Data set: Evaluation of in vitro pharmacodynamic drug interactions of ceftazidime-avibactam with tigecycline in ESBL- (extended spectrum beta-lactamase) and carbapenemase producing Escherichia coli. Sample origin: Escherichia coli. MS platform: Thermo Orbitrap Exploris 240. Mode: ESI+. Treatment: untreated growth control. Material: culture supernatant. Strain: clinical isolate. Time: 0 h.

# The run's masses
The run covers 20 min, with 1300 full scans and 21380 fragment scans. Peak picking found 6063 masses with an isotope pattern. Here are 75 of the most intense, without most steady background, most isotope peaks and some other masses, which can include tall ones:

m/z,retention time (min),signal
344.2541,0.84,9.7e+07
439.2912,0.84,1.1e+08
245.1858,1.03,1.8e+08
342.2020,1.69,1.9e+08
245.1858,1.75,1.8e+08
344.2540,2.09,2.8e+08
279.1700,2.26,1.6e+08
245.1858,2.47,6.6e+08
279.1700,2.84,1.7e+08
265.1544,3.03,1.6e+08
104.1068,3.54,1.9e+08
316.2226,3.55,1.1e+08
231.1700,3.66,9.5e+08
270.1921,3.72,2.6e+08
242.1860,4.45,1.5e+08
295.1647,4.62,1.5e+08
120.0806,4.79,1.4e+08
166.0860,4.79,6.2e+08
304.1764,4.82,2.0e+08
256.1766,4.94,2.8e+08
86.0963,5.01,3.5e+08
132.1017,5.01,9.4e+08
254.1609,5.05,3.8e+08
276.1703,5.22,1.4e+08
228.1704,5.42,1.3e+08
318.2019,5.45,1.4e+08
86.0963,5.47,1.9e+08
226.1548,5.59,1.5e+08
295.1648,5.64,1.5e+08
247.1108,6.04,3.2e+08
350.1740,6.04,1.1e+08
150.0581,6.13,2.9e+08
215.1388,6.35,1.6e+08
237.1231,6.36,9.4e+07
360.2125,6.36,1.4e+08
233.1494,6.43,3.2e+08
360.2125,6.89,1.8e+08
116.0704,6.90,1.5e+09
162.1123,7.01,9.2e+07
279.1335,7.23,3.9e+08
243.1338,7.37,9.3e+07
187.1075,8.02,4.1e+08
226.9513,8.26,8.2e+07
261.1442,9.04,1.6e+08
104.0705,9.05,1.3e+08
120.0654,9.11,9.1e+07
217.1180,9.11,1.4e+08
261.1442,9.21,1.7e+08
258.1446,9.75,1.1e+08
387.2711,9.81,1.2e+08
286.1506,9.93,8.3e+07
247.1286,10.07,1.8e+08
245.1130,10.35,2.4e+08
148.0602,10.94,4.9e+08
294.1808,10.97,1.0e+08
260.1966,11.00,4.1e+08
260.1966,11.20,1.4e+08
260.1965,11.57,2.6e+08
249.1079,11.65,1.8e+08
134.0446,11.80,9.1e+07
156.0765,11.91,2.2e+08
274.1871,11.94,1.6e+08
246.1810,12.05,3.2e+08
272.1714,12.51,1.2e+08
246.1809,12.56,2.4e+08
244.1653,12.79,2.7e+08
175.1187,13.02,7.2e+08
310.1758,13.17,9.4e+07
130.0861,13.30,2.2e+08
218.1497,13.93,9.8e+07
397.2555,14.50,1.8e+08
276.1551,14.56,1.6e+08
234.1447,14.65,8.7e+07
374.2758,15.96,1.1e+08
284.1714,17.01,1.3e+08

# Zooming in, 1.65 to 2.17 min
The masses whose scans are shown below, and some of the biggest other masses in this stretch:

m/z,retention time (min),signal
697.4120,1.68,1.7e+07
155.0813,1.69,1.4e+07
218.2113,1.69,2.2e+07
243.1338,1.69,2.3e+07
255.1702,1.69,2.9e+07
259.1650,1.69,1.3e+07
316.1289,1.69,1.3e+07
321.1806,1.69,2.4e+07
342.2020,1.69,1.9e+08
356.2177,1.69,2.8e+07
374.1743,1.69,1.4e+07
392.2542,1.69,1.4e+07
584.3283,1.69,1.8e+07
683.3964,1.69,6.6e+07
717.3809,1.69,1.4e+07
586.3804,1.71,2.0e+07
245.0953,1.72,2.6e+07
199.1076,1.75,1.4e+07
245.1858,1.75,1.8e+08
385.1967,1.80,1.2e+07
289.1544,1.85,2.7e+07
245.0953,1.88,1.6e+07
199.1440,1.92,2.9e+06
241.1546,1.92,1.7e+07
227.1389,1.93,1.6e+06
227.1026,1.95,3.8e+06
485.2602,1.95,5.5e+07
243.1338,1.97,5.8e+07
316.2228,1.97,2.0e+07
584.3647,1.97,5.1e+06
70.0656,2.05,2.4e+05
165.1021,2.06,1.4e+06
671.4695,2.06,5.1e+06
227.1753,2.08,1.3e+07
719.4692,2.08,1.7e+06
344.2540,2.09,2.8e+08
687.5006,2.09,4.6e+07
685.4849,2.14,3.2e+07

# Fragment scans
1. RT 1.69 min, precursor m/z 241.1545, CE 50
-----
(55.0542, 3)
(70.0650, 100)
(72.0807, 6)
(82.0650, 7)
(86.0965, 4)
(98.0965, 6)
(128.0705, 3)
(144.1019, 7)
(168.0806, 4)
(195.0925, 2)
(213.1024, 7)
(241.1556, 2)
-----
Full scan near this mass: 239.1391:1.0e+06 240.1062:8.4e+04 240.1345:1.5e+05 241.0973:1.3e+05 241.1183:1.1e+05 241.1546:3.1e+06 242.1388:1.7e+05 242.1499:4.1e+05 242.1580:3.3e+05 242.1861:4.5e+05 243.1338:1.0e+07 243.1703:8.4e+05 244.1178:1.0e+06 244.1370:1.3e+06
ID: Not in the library, but it fragments like Pro-ile (CCC(C)C(NC(=O)C1CCCN1)C(=O)O) offset by +12.0000 = +C. Likely C12H20N2O3, observed as [M+H]+. The link is tentative.
Annotated peaks: m/z 241.1556 C12H21N2O3+ precursor; m/z 144.1019 C7H14NO2+ (loss of C5H7NO); m/z 128.0705 C6H10NO2+; m/z 98.0965 C6H12N+; m/z 86.0965 C5H12N+; m/z 82.0650 C5H8N+; m/z 72.0807 C4H10N+; m/z 70.0650 C4H8N+; m/z 55.0542 C4H7+

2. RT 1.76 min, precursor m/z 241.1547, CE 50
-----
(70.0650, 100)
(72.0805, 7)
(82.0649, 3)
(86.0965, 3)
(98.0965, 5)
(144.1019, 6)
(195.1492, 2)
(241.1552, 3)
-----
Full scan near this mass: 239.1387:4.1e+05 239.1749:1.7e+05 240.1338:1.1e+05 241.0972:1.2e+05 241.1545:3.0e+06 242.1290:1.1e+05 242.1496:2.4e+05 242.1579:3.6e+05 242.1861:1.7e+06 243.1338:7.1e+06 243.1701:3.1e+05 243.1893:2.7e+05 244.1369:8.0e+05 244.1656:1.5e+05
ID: Level 3: related to the [M+H]+ ion of Pro-ile, CCC(C)C(NC(=O)C1CCCN1)C(=O)O, with +C (+12.0000 Da). Ion C12H21N2O3+, neutral C12H20N2O3. Treat the relationship as a lead only.
Annotated peaks: m/z 241.1552 C12H21N2O3+ precursor; m/z 195.1492 C11H19N2O+ (loss of CH2O2); m/z 144.1019 C7H14NO2+ (loss of C5H7NO); m/z 98.0965 C6H12N+; m/z 86.0965 C5H12N+; m/z 82.0649 C5H8N+; m/z 72.0805 C4H10N+; m/z 70.0650 C4H8N+

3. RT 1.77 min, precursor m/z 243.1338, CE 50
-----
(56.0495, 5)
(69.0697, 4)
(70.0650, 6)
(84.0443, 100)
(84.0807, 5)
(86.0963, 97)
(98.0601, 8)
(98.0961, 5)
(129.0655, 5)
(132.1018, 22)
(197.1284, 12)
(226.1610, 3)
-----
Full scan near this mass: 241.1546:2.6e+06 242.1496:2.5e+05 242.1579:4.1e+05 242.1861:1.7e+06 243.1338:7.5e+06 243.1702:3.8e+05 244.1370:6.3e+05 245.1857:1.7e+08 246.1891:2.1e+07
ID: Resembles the [M+H]+ spectrum of Pyroglutamylvaline (CC(C)C(NC(=O)C1CCC(=O)N1)C(=O)O, m/z 229.1183); the precursor differs by +CH2. Formula C11H18N2O4, [M+H]+. The scaffold is a hypothesis.
Annotated peaks: m/z 197.1284 C10H17N2O2+ (loss of CH2O2); m/z 132.1018 C6H14NO2+; m/z 129.0655 C5H9N2O2+; m/z 98.0601 C5H8NO+; m/z 86.0963 C5H12N+; m/z 84.0807 C5H10N+; m/z 84.0443 C4H6NO+; m/z 70.0650 C4H8N+; m/z 69.0697 C5H9+; m/z 56.0495 C3H6N+

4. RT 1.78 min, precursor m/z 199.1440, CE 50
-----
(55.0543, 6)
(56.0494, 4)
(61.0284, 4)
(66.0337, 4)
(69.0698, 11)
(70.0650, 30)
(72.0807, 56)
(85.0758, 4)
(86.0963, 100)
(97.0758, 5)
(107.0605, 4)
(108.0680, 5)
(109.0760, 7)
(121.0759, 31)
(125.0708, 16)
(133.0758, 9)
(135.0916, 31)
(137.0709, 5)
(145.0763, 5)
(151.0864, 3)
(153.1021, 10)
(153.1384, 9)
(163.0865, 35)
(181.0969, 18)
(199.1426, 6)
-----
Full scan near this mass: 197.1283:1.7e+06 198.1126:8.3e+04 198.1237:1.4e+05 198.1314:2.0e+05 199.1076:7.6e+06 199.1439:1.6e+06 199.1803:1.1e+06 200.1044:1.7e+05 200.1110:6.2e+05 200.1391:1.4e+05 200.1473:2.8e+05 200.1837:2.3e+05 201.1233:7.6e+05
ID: Composition C10H19N2O2+; not identified further.
Annotated peaks: m/z 199.1426 C10H19N2O2+ precursor; m/z 153.1384 C9H17N2+ (loss of CH2O2); m/z 153.1021 C8H13N2O+ (loss of C2H6O); m/z 137.0709 C7H9N2O+; m/z 135.0916 C8H11N2+; m/z 133.0758 C8H9N2+; m/z 125.0708 C6H9N2O+ (loss of C4H10O); m/z 121.0759 C7H9N2+; m/z 109.0760 C6H9N2+ (loss of C4H10O2); m/z 107.0605 C6H7N2+; m/z 97.0758 C5H9N2+; m/z 86.0963 C5H12N+; m/z 72.0807 C4H10N+; m/z 70.0650 C4H8N+; m/z 69.0698 C5H9+; m/z 66.0337 C4H4N+; m/z 61.0284 C2H5O2+; m/z 55.0543 C4H7+

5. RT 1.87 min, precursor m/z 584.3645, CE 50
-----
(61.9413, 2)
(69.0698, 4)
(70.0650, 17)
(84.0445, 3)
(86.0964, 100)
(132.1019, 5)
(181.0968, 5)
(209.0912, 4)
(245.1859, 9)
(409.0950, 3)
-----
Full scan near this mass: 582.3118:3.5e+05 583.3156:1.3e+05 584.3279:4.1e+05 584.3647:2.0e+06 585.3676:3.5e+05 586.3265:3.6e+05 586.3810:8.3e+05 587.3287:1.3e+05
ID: Ion formula probably C28H50N5O8+.
Annotated peaks: m/z 245.1859 C12H25N2O3+; m/z 181.0968 C9H13N2O2+; m/z 132.1019 C6H14NO2+; m/z 86.0964 C5H12N+; m/z 70.0650 C4H8N+; m/z 69.0698 C5H9+

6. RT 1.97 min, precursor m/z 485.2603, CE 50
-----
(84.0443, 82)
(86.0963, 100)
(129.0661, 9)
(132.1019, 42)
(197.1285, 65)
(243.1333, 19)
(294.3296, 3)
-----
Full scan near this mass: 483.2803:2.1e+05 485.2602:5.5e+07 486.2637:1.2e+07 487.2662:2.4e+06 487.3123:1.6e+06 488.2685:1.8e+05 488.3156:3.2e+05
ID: Comes out with scan 3, and together they fit one molecule, C11H18N2O4, as [M+H]+ there and [2M+H]+ here. That would make the ion C22H37N4O8+.
Annotated peaks: m/z 243.1333 C11H19N2O4+; m/z 197.1285 C10H17N2O2+; m/z 132.1019 C6H14NO2+; m/z 129.0661 C5H9N2O2+; m/z 86.0963 C5H12N+; m/z 84.0443 C4H6NO+

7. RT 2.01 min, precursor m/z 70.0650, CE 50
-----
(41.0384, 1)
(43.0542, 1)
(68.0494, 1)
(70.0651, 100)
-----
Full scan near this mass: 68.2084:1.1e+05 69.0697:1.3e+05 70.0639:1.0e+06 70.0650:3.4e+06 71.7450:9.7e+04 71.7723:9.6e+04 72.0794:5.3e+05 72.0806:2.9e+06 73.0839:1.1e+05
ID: Composition C4H8N+; not identified further.
Annotated peaks: m/z 70.0651 C4H8N+ precursor; m/z 43.0542 C3H7+ (loss of HCN); m/z 41.0384 C3H5+ (loss of CH3N)

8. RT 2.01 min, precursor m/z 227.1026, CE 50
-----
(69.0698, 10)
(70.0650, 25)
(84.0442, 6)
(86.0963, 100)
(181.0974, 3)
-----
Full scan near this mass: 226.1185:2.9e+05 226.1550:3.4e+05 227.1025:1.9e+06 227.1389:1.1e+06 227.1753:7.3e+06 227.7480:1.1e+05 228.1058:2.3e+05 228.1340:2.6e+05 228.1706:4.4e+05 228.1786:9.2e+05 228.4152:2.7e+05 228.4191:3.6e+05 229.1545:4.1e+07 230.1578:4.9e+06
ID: Ion C10H15N2O4+, likely [M+H]+ of C10H14N2O4; structure open. Likely class: Carboxylic acids and derivatives. The spectrum may be mixed.
Annotated peaks: m/z 86.0963 C5H12N+; m/z 84.0442 C4H6NO+; m/z 70.0650 C4H8N+; m/z 69.0698 C5H9+
Structure candidates for C10H14N2O4 [M+H]+, most likely first: Cyclo(Pro-Glu), O=C(O)CCC1NC(=O)C2CCCN2C1=O (0.24); Pelopurin B, O=C1N2CCCC2(O)C(=O)N2CCCC12O (0.03); not listed (0.73)

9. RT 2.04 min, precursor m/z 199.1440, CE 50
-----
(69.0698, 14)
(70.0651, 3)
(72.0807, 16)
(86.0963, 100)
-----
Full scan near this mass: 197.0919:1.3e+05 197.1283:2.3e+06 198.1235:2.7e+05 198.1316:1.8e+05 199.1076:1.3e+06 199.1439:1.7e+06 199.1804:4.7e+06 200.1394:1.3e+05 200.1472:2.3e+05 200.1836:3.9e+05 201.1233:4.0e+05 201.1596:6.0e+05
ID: Ion C10H19N2O2+, likely [M+H]+ of C10H18N2O2; structure open. Likely class: Carboxylic acids and derivatives. The spectrum may be mixed.
Annotated peaks: m/z 86.0963 C5H12N+; m/z 72.0807 C4H10N+; m/z 69.0698 C5H9+
Structure candidates for C10H18N2O2 [M+H]+, most likely first: 6-butan-2-yl-3,3-dimethylpiperazine-2,5-dione, CCC(C)C1NC(=O)C(C)(C)NC1=O (0.06); CCC(C)C(N)C(=O)N1CCCC1=O (in silico) (0.06); 3,3,6-triethylpiperazine-2,5-dione, CCC1NC(=O)C(CC)(CC)NC1=O (0.05); 3-butan-2-yl-6-ethylpiperazine-2,5-dione, CCC1NC(=O)C(C(C)CC)NC1=O (in silico) (0.05); 3,3-diethyl-6,6-dimethylpiperazine-2,5-dione, CCC1(CC)NC(=O)C(C)(C)NC1=O (0.04); not listed (0.74)

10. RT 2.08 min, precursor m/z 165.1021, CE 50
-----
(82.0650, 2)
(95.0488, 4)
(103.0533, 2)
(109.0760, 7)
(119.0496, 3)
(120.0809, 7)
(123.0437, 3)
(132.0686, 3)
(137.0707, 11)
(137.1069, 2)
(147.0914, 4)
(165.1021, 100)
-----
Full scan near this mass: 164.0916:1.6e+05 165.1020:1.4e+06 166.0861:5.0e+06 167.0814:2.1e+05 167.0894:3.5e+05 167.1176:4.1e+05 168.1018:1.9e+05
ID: Ion C9H13N2O+, likely [M+H]+ of C9H12N2O; structure open.
Annotated peaks: m/z 165.1021 C9H13N2O+ precursor; m/z 147.0914 C9H11N2+ (loss of H2O); m/z 137.1069 C8H13N2+ (loss of CO); m/z 137.0707 C7H9N2O+ (loss of C2H4); m/z 132.0686 C8H8N2+•; m/z 120.0809 C8H10N+ (loss of CH3NO); m/z 119.0496 C8H7O+ (loss of CH6N2); m/z 109.0760 C6H9N2+ (loss of C3H4O); m/z 103.0533 C8H7+ (loss of CH6N2O); m/z 95.0488 C6H7O+ (loss of C3H6N2); m/z 82.0650 C5H8N+ (loss of C4H5NO)

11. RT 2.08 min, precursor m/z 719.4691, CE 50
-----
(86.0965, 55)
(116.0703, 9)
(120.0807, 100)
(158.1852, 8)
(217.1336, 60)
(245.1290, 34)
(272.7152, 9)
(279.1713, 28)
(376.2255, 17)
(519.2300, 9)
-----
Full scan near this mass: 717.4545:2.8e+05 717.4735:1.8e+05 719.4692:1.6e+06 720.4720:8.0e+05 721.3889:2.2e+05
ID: Small ions: 120.0807 C8H10N+, 116.0703 C5H10NO2+, 86.0965 C5H12N+. Possible markers: 120.0807 (phenylalanine immonium), 86.0965 (leucine or isoleucine immonium).

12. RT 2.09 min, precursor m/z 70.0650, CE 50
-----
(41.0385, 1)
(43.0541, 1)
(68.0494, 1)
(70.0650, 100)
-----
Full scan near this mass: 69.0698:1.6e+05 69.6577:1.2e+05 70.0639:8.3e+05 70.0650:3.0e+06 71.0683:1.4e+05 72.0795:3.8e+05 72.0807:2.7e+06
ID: Composition C4H8N+; not identified further.
Annotated peaks: m/z 70.0650 C4H8N+ precursor; m/z 43.0541 C3H7+ (loss of HCN); m/z 41.0385 C3H5+ (loss of CH3N)

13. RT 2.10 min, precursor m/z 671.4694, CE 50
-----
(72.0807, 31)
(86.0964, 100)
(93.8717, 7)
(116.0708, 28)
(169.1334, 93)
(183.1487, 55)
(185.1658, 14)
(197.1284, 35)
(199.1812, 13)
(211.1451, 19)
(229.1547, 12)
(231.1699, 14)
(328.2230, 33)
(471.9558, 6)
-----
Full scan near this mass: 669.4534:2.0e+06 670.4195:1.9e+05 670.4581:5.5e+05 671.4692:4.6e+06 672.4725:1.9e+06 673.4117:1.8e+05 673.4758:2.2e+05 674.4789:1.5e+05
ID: Formula candidates: C33H63N6O8+ 0.41. Small ions: 169.1334 C9H17N2O+, 116.0708 C5H10NO2+, 86.0964 C5H12N+, 72.0807 C4H10N+. Possible markers: 86.0964 (leucine or isoleucine immonium).

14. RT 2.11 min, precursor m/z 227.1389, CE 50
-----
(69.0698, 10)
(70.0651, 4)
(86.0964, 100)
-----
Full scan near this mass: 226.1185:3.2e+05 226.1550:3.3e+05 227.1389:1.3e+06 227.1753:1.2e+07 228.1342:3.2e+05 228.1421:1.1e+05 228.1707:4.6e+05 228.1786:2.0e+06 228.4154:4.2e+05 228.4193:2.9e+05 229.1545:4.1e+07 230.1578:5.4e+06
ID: Ion C11H19N2O3+, likely [M+H]+ of C11H18N2O3; structure open. The spectrum may be mixed.
Annotated peaks: m/z 86.0964 C5H12N+; m/z 70.0651 C4H8N+; m/z 69.0698 C5H9+

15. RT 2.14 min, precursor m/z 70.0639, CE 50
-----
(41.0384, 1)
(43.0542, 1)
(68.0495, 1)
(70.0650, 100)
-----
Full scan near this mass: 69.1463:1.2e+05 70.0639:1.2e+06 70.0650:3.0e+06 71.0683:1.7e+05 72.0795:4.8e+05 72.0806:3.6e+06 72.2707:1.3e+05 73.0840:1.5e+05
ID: Ion formula probably C4H8N+.
Annotated peaks: m/z 70.0650 C4H8N+ precursor; m/z 43.0542 C3H7+ (loss of HCN); m/z 41.0384 C3H5+ (loss of CH3N)

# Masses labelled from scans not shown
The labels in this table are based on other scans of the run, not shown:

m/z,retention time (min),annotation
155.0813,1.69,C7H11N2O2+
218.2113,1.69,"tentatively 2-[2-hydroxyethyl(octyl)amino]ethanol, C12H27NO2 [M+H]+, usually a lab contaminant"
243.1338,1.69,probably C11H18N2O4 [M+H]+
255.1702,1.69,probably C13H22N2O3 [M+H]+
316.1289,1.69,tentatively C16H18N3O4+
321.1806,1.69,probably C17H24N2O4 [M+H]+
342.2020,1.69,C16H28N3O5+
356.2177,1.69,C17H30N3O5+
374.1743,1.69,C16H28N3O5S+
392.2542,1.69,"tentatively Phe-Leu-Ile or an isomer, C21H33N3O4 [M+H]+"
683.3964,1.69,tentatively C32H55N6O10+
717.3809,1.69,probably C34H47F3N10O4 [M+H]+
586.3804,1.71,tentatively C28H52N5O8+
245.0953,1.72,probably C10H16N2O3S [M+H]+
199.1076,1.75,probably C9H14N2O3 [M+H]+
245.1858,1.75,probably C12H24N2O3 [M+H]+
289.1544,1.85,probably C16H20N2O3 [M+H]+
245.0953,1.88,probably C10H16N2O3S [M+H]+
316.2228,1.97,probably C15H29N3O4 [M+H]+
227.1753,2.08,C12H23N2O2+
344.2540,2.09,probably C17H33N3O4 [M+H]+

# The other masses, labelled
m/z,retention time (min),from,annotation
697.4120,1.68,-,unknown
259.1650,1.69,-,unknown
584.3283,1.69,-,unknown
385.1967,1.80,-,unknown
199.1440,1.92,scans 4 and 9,probably C10H18N2O2 [M+H]+ (the spectrum may be mixed)
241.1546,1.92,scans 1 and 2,probably C12H20N2O3 [M+H]+
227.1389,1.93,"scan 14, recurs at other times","probably C11H18N2O3 [M+H]+ (the spectrum may be mixed) (perhaps background, or a peak's tail)"
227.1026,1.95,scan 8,probably C10H14N2O4 [M+H]+ (the spectrum may be mixed)
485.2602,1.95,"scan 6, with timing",probably [2M+H]+ of the molecule that gives 243.1338 (C11H18N2O4)
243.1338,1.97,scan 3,probably C11H18N2O4 [M+H]+
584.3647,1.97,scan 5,tentatively C28H50N5O8+
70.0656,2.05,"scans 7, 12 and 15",C4H8N+
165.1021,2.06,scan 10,probably C9H12N2O [M+H]+
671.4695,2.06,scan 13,unknown
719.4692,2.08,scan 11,unknown
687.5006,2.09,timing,probably [2M+H]+ of the molecule that gives 344.2540 (C17H33N3O4)
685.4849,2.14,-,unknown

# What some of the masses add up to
- At 1.97 min, 2 masses probably come from one molecule, C11H18N2O4: 243.1338 [M+H]+ and 485.2602 [2M+H]+.
- At 2.09 min, 2 masses probably come from one molecule, C17H33N3O4: 344.2540 [M+H]+ and 687.5006 [2M+H]+.